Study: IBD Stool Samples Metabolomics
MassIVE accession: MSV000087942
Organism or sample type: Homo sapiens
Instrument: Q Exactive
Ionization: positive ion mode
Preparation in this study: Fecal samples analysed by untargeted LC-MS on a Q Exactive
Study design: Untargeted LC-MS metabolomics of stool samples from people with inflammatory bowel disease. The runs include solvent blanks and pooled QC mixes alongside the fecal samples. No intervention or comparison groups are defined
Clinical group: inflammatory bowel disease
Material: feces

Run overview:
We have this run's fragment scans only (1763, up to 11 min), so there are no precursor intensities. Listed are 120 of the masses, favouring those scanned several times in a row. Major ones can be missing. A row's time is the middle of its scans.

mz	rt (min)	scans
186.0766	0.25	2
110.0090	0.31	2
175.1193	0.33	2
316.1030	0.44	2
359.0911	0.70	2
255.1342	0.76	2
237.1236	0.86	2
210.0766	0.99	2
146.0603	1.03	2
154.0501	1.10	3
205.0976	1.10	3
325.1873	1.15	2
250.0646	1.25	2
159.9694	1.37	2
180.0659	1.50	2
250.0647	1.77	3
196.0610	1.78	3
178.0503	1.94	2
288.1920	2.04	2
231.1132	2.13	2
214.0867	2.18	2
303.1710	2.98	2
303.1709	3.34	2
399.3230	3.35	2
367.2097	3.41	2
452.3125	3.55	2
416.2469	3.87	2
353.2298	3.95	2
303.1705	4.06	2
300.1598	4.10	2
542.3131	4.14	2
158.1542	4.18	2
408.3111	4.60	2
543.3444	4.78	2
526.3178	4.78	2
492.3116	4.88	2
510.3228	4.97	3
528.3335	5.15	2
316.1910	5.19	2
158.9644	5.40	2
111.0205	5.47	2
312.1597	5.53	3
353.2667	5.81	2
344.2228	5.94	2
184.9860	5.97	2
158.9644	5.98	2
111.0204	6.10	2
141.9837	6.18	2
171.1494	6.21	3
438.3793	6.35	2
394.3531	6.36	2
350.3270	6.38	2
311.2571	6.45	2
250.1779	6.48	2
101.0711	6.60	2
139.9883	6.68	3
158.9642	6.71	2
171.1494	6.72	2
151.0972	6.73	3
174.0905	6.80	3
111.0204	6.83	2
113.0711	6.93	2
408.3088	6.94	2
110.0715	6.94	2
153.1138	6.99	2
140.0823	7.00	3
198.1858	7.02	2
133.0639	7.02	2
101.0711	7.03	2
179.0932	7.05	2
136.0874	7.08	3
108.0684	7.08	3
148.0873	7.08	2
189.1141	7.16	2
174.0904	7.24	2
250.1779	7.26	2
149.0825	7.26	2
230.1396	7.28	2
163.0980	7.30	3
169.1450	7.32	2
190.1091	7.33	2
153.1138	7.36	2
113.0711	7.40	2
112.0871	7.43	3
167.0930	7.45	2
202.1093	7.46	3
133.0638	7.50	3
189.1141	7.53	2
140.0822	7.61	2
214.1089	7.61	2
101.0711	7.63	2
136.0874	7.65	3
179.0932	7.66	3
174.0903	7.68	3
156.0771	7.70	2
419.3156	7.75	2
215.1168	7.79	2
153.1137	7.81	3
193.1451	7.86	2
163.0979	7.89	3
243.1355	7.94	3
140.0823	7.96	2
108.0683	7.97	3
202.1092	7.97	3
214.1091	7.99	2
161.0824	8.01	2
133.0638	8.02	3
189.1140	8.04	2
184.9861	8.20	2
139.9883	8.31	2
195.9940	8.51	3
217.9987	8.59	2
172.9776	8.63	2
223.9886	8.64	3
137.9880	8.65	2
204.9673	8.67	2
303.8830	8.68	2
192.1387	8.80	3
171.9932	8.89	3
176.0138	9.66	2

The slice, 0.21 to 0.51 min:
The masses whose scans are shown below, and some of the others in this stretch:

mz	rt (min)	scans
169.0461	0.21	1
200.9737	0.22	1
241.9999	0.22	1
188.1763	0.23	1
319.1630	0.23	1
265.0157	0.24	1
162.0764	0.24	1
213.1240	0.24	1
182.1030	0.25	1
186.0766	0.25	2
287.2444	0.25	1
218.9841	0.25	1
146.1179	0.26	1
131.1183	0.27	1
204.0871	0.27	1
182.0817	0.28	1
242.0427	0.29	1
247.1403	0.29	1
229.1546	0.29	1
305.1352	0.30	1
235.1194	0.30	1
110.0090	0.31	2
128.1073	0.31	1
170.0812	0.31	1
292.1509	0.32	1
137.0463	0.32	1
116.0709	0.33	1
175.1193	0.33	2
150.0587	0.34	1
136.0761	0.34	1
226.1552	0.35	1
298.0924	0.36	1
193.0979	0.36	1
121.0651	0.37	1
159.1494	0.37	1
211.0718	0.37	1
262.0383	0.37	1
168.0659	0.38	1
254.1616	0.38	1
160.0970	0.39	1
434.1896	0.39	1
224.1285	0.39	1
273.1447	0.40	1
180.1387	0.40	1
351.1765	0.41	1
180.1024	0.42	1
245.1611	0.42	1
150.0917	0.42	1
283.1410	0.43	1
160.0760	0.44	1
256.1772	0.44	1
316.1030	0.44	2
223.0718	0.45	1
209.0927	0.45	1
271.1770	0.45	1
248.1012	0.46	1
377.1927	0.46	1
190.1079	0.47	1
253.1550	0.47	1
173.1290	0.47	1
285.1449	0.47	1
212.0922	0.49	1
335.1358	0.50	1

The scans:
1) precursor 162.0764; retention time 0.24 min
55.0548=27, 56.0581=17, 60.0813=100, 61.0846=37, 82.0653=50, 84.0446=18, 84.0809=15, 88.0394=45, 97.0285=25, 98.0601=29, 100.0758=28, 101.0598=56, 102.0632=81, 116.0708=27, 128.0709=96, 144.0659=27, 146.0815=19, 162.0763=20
The ion is C6H12NO4+.
Candidates for C6H13NO5 [M+H-H2O]+, with the chance of each:
- Glucosamine, NC1C(O)OC(CO)C(O)C1O (11%)
- 2-amino-6-(hydroxymethyl)oxane-3,4,5-triol, NC1OC(CO)C(O)C(O)C1O (9%)
- 3-amino-3-deoxy-glucopyranose, NC1C(O)C(O)OC(CO)C1O (4%)
- none of these (76%)
Fragment ions:
- m/z 162.0763 C6H12NO4+ precursor
- m/z 144.0659 C6H10NO3+
- m/z 116.0708 C5H10NO2+
- m/z 101.0598 C5H9O2+
- m/z 100.0758 C5H10NO+
- m/z 98.0601 C5H8NO+
- m/z 97.0285 C5H5O2+
- m/z 88.0394 C3H6NO2+
- m/z 84.0809 C5H10N+
- m/z 84.0446 C4H6NO+
- m/z 82.0653 C5H8N+
- m/z 60.0813 C3H10N+
- m/z 55.0548 C4H7+

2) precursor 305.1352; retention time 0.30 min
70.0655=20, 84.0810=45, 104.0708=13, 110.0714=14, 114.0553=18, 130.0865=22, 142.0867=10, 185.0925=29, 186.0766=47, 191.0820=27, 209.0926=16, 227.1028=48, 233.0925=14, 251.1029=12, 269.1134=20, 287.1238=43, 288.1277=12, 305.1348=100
Best ion formula, uncertain: C12H21N2O7+.
Fragment ions:
- m/z 305.1348 C12H21N2O7+ precursor
- m/z 287.1238 C12H19N2O6+
- m/z 269.1134 C12H17N2O5+
- m/z 251.1029 C12H15N2O4+
- m/z 233.0925 C12H13N2O3+
- m/z 227.1028 C10H15N2O4+
- m/z 209.0926 C10H13N2O3+
- m/z 191.0820 C10H11N2O2+
- m/z 186.0766 C8H12NO4+
- m/z 185.0925 C8H13N2O3+
- m/z 142.0867 C7H12NO2+
- m/z 130.0865 C6H12NO2+
- m/z 114.0553 C5H8NO2+
- m/z 104.0708 C4H10NO2+
- m/z 84.0810 C5H10N+
- m/z 70.0655 C4H8N+

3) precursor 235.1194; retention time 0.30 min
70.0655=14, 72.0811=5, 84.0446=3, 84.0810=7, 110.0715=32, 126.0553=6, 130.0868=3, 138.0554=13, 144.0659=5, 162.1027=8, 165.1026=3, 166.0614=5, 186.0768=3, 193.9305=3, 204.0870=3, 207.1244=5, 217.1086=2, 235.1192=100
The ion is C11H15N4O2+. Likely class: Carboxylic acids and derivatives.
Fragment ions:
- m/z 235.1192 C11H15N4O2+ precursor
- m/z 217.1086 C11H13N4O+
- m/z 207.1244 C10H15N4O+
- m/z 166.0614 C7H8N3O2+
- m/z 165.1026 C9H13N2O+
- m/z 162.1027 C9H12N3+
- m/z 138.0554 C7H8NO2+
- m/z 130.0868 C6H12NO2+
- m/z 126.0553 C6H8NO2+
- m/z 110.0715 C5H8N3+
- m/z 84.0810 C5H10N+
- m/z 84.0446 C4H6NO+
- m/z 72.0811 C4H10N+
- m/z 70.0655 C4H8N+

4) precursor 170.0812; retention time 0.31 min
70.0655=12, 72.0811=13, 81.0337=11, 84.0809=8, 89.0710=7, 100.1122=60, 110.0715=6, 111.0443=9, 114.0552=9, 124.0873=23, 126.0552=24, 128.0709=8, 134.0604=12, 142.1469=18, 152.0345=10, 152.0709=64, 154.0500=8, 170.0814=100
The ion is C8H12NO3+.
Fragment ions:
- m/z 170.0814 C8H12NO3+ precursor
- m/z 154.0500 C7H8NO3+
- m/z 152.0709 C8H10NO2+
- m/z 134.0604 C8H8NO+
- m/z 128.0709 C6H10NO2+
- m/z 126.0552 C6H8NO2+
- m/z 114.0552 C5H8NO2+
- m/z 111.0443 C6H7O2+
- m/z 84.0809 C5H10N+
- m/z 81.0337 C5H5O+
- m/z 72.0811 C4H10N+
- m/z 70.0655 C4H8N+

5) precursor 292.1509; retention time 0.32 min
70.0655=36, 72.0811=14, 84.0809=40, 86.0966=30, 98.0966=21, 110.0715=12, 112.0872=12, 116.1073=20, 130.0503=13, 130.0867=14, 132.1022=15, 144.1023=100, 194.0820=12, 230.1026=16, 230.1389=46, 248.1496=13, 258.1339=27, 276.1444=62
Mass differences fit C6H12O6 to 112.0872. Small ions: 144.1023 C7H14NO2+, 132.1022 C6H14NO2+, 130.0867 C6H12NO2+, 130.0503 C5H8NO3+, 116.1073 C6H14NO+, 112.0872 C5H10N3+, 110.0715 C5H8N3+, 98.0966 C6H12N+, 86.0966 C5H12N+, 84.0809 C5H10N+, 72.0811 C4H10N+, 70.0655 C4H8N+.

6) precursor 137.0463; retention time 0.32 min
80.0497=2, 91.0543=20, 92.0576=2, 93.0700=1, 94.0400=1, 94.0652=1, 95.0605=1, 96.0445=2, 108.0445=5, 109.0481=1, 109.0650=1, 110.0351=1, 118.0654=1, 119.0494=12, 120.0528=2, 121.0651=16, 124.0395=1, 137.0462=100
The ion is C5H5N4O+. Possibly formed in the source.

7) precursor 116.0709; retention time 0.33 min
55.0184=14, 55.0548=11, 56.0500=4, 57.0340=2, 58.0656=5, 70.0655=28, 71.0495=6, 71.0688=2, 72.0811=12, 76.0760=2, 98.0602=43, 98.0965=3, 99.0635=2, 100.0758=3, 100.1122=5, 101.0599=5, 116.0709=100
The ion is C5H10NO2+.
Fragment ions:
- m/z 116.0709 C5H10NO2+ precursor
- m/z 98.0602 C5H8NO+
- m/z 72.0811 C4H10N+
- m/z 71.0495 C4H7O+
- m/z 70.0655 C4H8N+
- m/z 58.0656 C3H8N+
- m/z 57.0340 C3H5O+
- m/z 56.0500 C3H6N+
- m/z 55.0548 C4H7+
- m/z 55.0184 C3H3O+

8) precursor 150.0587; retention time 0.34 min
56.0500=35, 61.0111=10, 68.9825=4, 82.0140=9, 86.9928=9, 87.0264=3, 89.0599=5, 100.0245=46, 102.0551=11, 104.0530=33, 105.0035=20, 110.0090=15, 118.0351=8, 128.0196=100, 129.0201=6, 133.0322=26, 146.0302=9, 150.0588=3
The ion is C5H12NO2S+. Much of the strong signal is not assigned to this ion.

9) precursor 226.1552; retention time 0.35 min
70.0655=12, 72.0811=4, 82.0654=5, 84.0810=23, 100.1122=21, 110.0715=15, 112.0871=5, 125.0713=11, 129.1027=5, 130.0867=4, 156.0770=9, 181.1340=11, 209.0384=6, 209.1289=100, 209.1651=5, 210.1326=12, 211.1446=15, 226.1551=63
Likely formula C11H19N3O2 ([M+H]+, ion C11H20N3O2+).
Candidates for C11H19N3O2 [M+H]+, with the chance of each:
- NCCCCC1NC(=O)C2CCCN2C1=O (33%)
- none of these (67%)
Fragment ions:
- m/z 226.1551 C11H20N3O2+ precursor
- m/z 209.1289 C11H17N2O2+
- m/z 181.1340 C10H17N2O+
- m/z 156.0770 C6H10N3O2+
- m/z 130.0867 C6H12NO2+
- m/z 129.1027 C6H13N2O+
- m/z 125.0713 C6H9N2O+
- m/z 112.0871 C5H10N3+
- m/z 110.0715 C5H8N3+
- m/z 100.1122 C6H14N+
- m/z 84.0810 C5H10N+
- m/z 82.0654 C5H8N+
- m/z 72.0811 C4H10N+
- m/z 70.0655 C4H8N+

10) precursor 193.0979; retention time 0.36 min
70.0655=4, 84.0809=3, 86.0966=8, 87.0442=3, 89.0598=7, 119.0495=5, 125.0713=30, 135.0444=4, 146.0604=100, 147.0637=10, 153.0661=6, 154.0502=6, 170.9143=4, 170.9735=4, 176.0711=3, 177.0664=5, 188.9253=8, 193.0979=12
Tentative formulas, best first: C10H13N2O2+, score 0.71. The first would be C10H12N2O2 as [M+H]+. Under C10H13N2O2+: assigned product ions: 177.0664 C9H9N2O2+, 153.0661 C7H9N2O2+, 146.0604 C9H8NO+, 125.0713 C6H9N2O+, 119.0495 C8H7O+, 70.0655 C4H8N+.

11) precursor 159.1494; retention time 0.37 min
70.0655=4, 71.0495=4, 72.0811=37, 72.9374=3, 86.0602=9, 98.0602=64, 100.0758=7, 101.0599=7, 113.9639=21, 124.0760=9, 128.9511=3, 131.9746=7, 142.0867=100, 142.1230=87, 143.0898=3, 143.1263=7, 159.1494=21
Likely formula C8H18N2O ([M+H]+, ion C8H19N2O+). Much of the strong signal is not assigned to this ion.

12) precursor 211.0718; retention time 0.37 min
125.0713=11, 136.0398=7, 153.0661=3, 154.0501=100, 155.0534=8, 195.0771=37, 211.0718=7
Likely formula C9H10N2O4 ([M+H]+, ion C9H11N2O4+).
Candidates for C9H10N2O4 [M+H]+, with the chance of each:
- 3-[(2-aminoacetyl)amino]-4-hydroxybenzoic acid, NCC(=O)Nc1cc(C(=O)O)ccc1O (8%)
- 5-[(2-aminoacetyl)amino]-2-hydroxybenzoic acid, NCC(=O)Nc1ccc(O)c(C(=O)O)c1 (3%)
- none of these (89%)
Fragment ions:
- m/z 211.0718 C9H11N2O4+ precursor
- m/z 154.0501 C7H8NO3+
- m/z 136.0398 C7H6NO2+
- m/z 125.0713 C6H9N2O+

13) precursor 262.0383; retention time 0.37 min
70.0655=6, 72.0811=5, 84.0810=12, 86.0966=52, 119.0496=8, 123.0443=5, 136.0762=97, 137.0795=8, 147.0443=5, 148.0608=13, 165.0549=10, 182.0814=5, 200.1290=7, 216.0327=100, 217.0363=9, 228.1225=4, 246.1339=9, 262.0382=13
Likely tyrosine O-sulfate, NC(Cc1ccc(OS(=O)(=O)O)cc1)C(=O)O (C9H11NO6S, [M+H]+).
Candidates for C9H11NO6S [M+H]+, with the chance of each:
- tyrosine O-sulfate, NC(Cc1ccc(OS(=O)(=O)O)cc1)C(=O)O (73%)
- N-sulfotyrosine, O=C(O)C(Cc1ccc(O)cc1)NS(=O)(=O)O (5%)
- none of these (22%)
Fragment ions:
- m/z 262.0382 C9H12NO6S+ precursor
- m/z 216.0327 C8H10NO4S+
- m/z 182.0814 C9H12NO3+
- m/z 165.0549 C9H9O3+
- m/z 148.0608 C5H10NO4+
- m/z 136.0762 C8H10NO+ tyrosine immonium
- m/z 123.0443 C7H7O2+
- m/z 119.0496 C8H7O+
- m/z 84.0810 C5H10N+
- m/z 70.0655 C4H8N+

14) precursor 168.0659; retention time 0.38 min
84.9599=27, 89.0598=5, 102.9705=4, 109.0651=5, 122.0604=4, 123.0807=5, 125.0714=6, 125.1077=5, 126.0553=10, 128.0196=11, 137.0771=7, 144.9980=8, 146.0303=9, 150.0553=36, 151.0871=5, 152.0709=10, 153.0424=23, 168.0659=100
Likely formula C8H9NO3 ([M+H]+, ion C8H10NO3+).

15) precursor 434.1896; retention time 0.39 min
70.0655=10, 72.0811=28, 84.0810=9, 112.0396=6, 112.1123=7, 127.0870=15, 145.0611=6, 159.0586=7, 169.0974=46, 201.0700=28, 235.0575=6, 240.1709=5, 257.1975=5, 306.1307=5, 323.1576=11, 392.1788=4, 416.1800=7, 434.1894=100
Likely formula C17H31N5O4S2 ([M+H]+, ion C17H32N5O4S2+). Likely class: Carboxylic acids and derivatives.
Fragment ions:
- m/z 434.1894 C17H32N5O4S2+ precursor
- m/z 416.1800 C17H30N5O3S2+
- m/z 392.1788 C15H30N5O3S2+
- m/z 323.1576 C12H27N4O2S2+
- m/z 306.1307 C12H24N3O2S2+
- m/z 257.1975 C12H25N4O2+
- m/z 240.1709 C12H22N3O2+
- m/z 169.0974 C8H13N2O2+
- m/z 159.0586 C6H11N2OS+
- m/z 145.0611 C5H9N2O3+
- m/z 127.0870 C6H11N2O+
- m/z 112.1123 C7H14N+
- m/z 112.0396 C5H6NO2+
- m/z 84.0810 C5H10N+
- m/z 72.0811 C4H10N+
- m/z 70.0655 C4H8N+

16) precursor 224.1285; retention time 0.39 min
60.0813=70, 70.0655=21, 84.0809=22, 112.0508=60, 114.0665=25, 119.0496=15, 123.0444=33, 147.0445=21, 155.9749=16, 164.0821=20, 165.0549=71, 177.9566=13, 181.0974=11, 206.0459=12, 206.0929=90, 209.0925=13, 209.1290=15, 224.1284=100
Best ion formula, uncertain: C12H18NO3+.

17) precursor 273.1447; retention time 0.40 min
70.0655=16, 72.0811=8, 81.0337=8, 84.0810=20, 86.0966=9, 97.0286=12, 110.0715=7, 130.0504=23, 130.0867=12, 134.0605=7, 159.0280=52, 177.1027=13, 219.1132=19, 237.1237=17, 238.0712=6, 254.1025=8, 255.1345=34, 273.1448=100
Likely formula C12H20N2O5 ([M+H]+, ion C12H21N2O5+). Likely class: Diazines.
Candidates for C12H20N2O5 [M+H]+, with the chance of each:
- 4-[5-(3,4-dihydroxybutyl)pyrazin-2-yl]butane-1,2,3-triol, OCC(O)CCc1cnc(CC(O)C(O)CO)cn1 (6%)
- 1-[6-(4-hydroxybutyl)pyrazin-2-yl]butane-1,2,3,4-tetrol, OCCCCc1cncc(C(O)C(O)C(O)CO)n1 (5%)
- none of these (89%)
Fragment ions:
- m/z 273.1448 C12H21N2O5+ precursor
- m/z 255.1345 C12H19N2O4+
- m/z 237.1237 C12H17N2O3+
- m/z 219.1132 C12H15N2O2+
- m/z 177.1027 C10H13N2O+
- m/z 134.0605 C8H8NO+
- m/z 130.0867 C6H12NO2+
- m/z 130.0504 C5H8NO3+
- m/z 97.0286 C5H5O2+
- m/z 86.0966 C5H12N+
- m/z 84.0810 C5H10N+
- m/z 81.0337 C5H5O+
- m/z 72.0811 C4H10N+
- m/z 70.0655 C4H8N+

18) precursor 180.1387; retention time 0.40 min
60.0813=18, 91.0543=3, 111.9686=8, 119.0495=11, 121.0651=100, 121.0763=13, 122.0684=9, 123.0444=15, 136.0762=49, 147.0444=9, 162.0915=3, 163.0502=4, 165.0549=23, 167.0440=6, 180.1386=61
Likely Candicine, C[N+](C)(C)CCc1ccc(O)cc1 (C11H18NO, [M]+). Likely class: Benzene and substituted derivatives.
Candidates for C11H18NO [M]+, with the chance of each:
- Candicine, C[N+](C)(C)CCc1ccc(O)cc1 (78%)
- none of these (22%)
Fragment ions:
- m/z 180.1386 C11H18NO+ precursor
- m/z 136.0762 C8H10NO+
- m/z 121.0651 C8H9O+
- m/z 60.0813 C3H10N+ protonated trimethylamine

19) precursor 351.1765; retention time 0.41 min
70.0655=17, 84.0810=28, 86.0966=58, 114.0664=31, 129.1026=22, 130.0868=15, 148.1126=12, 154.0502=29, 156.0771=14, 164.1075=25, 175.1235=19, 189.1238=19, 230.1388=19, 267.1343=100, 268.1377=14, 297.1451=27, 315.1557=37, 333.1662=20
Likely formula C14H26N2O8 ([M+H]+, ion C14H27N2O8+).
Fragment ions:
- m/z 333.1662 C14H25N2O7+
- m/z 315.1557 C14H23N2O6+
- m/z 297.1451 C14H21N2O5+
- m/z 267.1343 C13H19N2O4+
- m/z 230.1388 C11H20NO4+
- m/z 189.1238 C8H17N2O3+
- m/z 175.1235 C11H15N2+
- m/z 164.1075 C10H14NO+
- m/z 154.0502 C7H8NO3+
- m/z 148.1126 C10H14N+
- m/z 130.0868 C6H12NO2+
- m/z 129.1026 C6H13N2O+
- m/z 86.0966 C5H12N+
- m/z 84.0810 C5H10N+
- m/z 70.0655 C4H8N+

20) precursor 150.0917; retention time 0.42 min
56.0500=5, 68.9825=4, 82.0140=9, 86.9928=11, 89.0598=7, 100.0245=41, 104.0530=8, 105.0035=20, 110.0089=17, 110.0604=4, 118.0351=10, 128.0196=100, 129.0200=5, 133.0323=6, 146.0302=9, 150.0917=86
Best ion formula, uncertain: C9H12NO+. Another ion of the same compound would help confirm this. Much of the strong signal is not assigned to this ion.

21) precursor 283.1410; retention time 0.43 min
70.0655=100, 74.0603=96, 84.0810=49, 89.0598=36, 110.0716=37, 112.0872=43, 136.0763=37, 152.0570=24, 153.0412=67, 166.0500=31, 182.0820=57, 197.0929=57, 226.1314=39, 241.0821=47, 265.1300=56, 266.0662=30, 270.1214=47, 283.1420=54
Tentative formulas, best first: C12H19N4O4+, score 0.50. The first would be C12H18N4O4 as [M+H]+. Under C12H19N4O4+: fragment formulas: 265.1300 C12H17N4O3+, 197.0929 C9H13N2O3+, 182.0820 C9H12NO3+, 166.0500 C8H8NO3+, 153.0412 C5H5N4O2+, 136.0763 C8H10NO+, 112.0872 C5H10N3+, 110.0716 C5H8N3+, 89.0598 C4H9O2+, 84.0810 C5H10N+, 74.0603 C3H8NO+, 70.0655 C4H8N+. Mass differences fit H2O to 265.1300.

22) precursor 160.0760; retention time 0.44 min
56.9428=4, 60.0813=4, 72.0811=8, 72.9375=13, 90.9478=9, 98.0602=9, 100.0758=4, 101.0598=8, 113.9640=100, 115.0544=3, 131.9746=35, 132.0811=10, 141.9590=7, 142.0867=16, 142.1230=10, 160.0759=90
The ion is C10H10NO+. This scan alone may not settle the call. Much of the strong signal is not assigned to this ion.

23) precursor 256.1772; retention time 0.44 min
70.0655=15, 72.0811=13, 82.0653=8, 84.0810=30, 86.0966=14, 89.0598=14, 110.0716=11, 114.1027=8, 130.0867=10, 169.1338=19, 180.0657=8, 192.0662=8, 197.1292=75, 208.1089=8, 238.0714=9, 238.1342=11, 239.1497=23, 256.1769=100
Best ion formula, uncertain: C11H22N5O2+.
Fragment ions:
- m/z 256.1769 C11H22N5O2+ precursor
- m/z 197.1292 C10H17N2O2+
- m/z 169.1338 C9H17N2O+
- m/z 130.0867 C6H12NO2+
- m/z 114.1027 C5H12N3+
- m/z 110.0716 C5H8N3+
- m/z 86.0966 C5H12N+
- m/z 84.0810 C5H10N+
- m/z 82.0653 C5H8N+
- m/z 72.0811 C4H10N+
- m/z 70.0655 C4H8N+

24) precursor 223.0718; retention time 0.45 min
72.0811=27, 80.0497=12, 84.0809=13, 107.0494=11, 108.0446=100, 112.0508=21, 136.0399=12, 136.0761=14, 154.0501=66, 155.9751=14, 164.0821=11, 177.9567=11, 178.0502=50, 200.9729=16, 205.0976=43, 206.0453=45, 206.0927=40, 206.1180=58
Likely formula C10H10N2O4 ([M+H]+, ion C10H11N2O4+).
Fragment ions:
- m/z 206.0453 C10H8NO4+
- m/z 178.0502 C9H8NO3+
- m/z 154.0501 C7H8NO3+
- m/z 136.0761 C8H10NO+
- m/z 136.0399 C7H6NO2+
- m/z 108.0446 C6H6NO+
- m/z 107.0494 C7H7O+
- m/z 80.0497 C5H6N+

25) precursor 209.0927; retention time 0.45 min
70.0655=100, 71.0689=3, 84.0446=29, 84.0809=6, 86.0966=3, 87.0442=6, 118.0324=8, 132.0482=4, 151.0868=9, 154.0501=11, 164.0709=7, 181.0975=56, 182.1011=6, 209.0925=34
The ion is C10H13N2O3+.
Fragment ions:
- m/z 209.0925 C10H13N2O3+ precursor
- m/z 181.0975 C9H13N2O2+
- m/z 164.0709 C9H10NO2+
- m/z 154.0501 C7H8NO3+
- m/z 151.0868 C8H11N2O+
- m/z 87.0442 C4H7O2+
- m/z 84.0809 C5H10N+
- m/z 84.0446 C4H6NO+
- m/z 70.0655 C4H8N+

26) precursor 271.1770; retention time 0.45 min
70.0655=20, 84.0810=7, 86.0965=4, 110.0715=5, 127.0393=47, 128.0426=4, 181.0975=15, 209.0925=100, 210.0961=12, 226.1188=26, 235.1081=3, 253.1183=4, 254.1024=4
Mass differences fit C2H7N to 226.1188. Small ions: 84.0810 C5H10N+, 70.0655 C4H8N+.

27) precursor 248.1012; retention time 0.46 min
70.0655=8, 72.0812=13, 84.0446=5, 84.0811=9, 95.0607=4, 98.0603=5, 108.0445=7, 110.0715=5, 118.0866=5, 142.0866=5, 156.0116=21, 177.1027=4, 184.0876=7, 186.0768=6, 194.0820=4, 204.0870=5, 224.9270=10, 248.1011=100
Likely formula C10H15N3O3 ([M+Na]+, ion C10H15N3NaO3+). Likely class: Carboxylic acids and derivatives. Another ion of the same compound would help confirm this.
Fragment ions:
- m/z 248.1011 C10H15N3NaO3+ precursor
- m/z 204.0870 C9H13N2NaO2+•
- m/z 194.0820 C10H12NO3+
- m/z 186.0768 C9H11N2NaO+•
- m/z 177.1027 C10H13N2O+
- m/z 142.0866 C7H12NO2+
- m/z 118.0866 C5H12NO2+
- m/z 110.0715 C5H8N3+
- m/z 108.0445 C6H6NO+
- m/z 98.0603 C5H8NO+
- m/z 95.0607 C5H7N2+
- m/z 84.0811 C5H10N+
- m/z 84.0446 C4H6NO+
- m/z 72.0812 C4H10N+
- m/z 70.0655 C4H8N+

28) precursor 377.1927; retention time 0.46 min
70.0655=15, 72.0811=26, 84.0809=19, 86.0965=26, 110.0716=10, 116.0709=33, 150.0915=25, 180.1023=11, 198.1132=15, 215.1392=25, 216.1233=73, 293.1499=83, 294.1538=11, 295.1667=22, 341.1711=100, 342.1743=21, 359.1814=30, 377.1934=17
Likely formula C16H28N2O8 ([M+H]+, ion C16H29N2O8+). Likely class: Carboxylic acids and derivatives.
Candidates for C16H28N2O8 [M+H]+, with the chance of each:
- CC(C)C(NCC(=O)C(O)C(O)C(O)CO)C(=O)N1CCCC1C(=O)O (in silico) (9%)
- CC(C)C(NCC1(O)OC(CO)C(O)C1O)C(=O)N1CCCC1C(=O)O (in silico) (5%)
- none of these (86%)
Fragment ions:
- m/z 377.1934 C16H29N2O8+ precursor
- m/z 359.1814 C16H27N2O7+
- m/z 341.1711 C16H25N2O6+
- m/z 295.1667 C15H23N2O4+
- m/z 293.1499 C15H21N2O4+
- m/z 216.1233 C10H18NO4+
- m/z 215.1392 C10H19N2O3+
- m/z 198.1132 C10H16NO3+
- m/z 180.1023 C10H14NO2+
- m/z 150.0915 C9H12NO+
- m/z 116.0709 C5H10NO2+
- m/z 86.0965 C5H12N+
- m/z 84.0809 C5H10N+
- m/z 72.0811 C4H10N+
- m/z 70.0655 C4H8N+

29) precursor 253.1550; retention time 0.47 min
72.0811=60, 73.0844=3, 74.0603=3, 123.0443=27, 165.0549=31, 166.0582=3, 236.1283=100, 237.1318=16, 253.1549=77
Likely N-(4-aminobutyl)-3-(3,4-dihydroxyphenyl)propanimidic acid, NCCCCNC(=O)CCc1ccc(O)c(O)c1 (C13H20N2O3, [M+H]+). Likely class: Phenols.
Candidates for C13H20N2O3 [M+H]+, with the chance of each:
- N-(4-aminobutyl)-3-(3,4-dihydroxyphenyl)propanimidic acid, NCCCCNC(=O)CCc1ccc(O)c(O)c1 (77%)
- none of these (23%)
Fragment ions:
- m/z 253.1549 C13H21N2O3+ precursor
- m/z 236.1283 C13H18NO3+
- m/z 165.0549 C9H9O3+
- m/z 123.0443 C7H7O2+
- m/z 72.0811 C4H10N+

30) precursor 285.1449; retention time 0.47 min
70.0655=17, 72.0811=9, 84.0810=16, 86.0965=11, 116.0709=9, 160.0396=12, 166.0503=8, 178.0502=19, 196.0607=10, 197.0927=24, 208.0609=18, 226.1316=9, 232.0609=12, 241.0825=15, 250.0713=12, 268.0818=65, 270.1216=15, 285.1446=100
The ion is C13H21N2O5+. Likely class: Carboxylic acids and derivatives. This scan alone may not settle the call.
Fragment ions:
- m/z 285.1446 C13H21N2O5+ precursor
- m/z 270.1216 C12H18N2O5+•
- m/z 241.0825 C10H13N2O5+
- m/z 226.1316 C11H18N2O3+•
- m/z 208.0609 C10H10NO4+
- m/z 197.0927 C9H13N2O3+
- m/z 196.0607 C9H10NO4+
- m/z 166.0503 C8H8NO3+
- m/z 116.0709 C5H10NO2+
- m/z 86.0965 C5H12N+
- m/z 84.0810 C5H10N+
- m/z 72.0811 C4H10N+
- m/z 70.0655 C4H8N+

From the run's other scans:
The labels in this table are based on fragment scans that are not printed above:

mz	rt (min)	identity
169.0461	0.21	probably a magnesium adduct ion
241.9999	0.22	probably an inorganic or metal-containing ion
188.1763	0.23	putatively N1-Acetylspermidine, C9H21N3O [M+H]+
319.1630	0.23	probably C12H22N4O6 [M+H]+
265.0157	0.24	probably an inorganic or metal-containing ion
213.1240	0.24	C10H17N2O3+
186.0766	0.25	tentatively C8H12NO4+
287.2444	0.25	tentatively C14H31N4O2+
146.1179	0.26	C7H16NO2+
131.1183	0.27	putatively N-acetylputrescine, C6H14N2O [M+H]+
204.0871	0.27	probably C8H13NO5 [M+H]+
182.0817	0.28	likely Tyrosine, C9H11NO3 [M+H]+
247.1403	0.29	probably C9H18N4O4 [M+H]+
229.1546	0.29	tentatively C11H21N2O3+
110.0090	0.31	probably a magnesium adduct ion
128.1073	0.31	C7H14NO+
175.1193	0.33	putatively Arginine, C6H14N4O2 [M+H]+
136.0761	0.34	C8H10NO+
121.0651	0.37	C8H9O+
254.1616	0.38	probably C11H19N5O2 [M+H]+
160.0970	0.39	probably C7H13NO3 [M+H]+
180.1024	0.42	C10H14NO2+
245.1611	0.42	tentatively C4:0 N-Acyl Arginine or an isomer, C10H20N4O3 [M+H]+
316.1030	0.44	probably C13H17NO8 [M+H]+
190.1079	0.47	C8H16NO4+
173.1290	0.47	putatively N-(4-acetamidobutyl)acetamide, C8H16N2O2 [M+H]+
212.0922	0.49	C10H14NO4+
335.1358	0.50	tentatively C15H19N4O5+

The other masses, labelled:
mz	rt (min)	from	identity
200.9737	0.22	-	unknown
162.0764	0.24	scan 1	C6H12NO4+
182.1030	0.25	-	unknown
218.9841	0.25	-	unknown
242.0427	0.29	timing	probably [M+K]+ of the molecule that gives 204.0871 (C8H13NO5)
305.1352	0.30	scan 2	tentatively C12H21N2O7+
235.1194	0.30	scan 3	C11H15N4O2+
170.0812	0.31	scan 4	C8H12NO3+
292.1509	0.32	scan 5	unknown
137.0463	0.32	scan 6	probably C5H5N4O+
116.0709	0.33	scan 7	C5H10NO2+
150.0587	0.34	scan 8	probably C5H12NO2S+ (the spectrum may be mixed)
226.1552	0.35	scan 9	probably C11H19N3O2 [M+H]+
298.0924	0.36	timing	probably [M+H-H2O]+ of the molecule that gives 316.1030 (C13H17NO8)
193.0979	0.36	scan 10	unknown
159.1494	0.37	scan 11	probably C8H18N2O [M+H]+ (the spectrum may be mixed)
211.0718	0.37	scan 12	probably C9H10N2O4 [M+H]+
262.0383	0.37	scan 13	likely tyrosine O-sulfate, C9H11NO6S [M+H]+
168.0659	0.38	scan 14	probably C8H9NO3 [M+H]+
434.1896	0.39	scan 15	probably C17H31N5O4S2 [M+H]+
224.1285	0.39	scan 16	tentatively C12H18NO3+
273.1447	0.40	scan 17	probably C12H20N2O5 [M+H]+
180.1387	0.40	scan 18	likely Candicine, C11H18NO [M]+
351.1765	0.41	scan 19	probably C14H26N2O8 [M+H]+
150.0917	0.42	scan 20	tentatively C9H12NO+ (the spectrum may be mixed)
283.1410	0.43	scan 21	unknown
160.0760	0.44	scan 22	probably C10H10NO+ (the spectrum may be mixed)
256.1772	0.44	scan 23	tentatively C11H22N5O2+
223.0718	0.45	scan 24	probably C10H10N2O4 [M+H]+
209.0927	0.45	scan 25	C10H13N2O3+
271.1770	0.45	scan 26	unknown
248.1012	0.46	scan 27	probably C10H15N3O3 [M+Na]+
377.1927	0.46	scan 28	probably C16H28N2O8 [M+H]+
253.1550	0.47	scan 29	likely N-(4-aminobutyl)-3-(3,4-dihydroxyphenyl)propanimidic acid, C13H20N2O3 [M+H]+
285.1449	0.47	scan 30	probably C13H21N2O5+

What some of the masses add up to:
- At 0.27 min, 2 masses probably come from one molecule, C8H13NO5: 204.0871 [M+H]+ and 242.0427 [M+K]+.
- At 0.44 min, 2 masses probably come from one molecule, C13H17NO8: 316.1030 [M+H]+ and 298.0924 [M+H-H2O]+.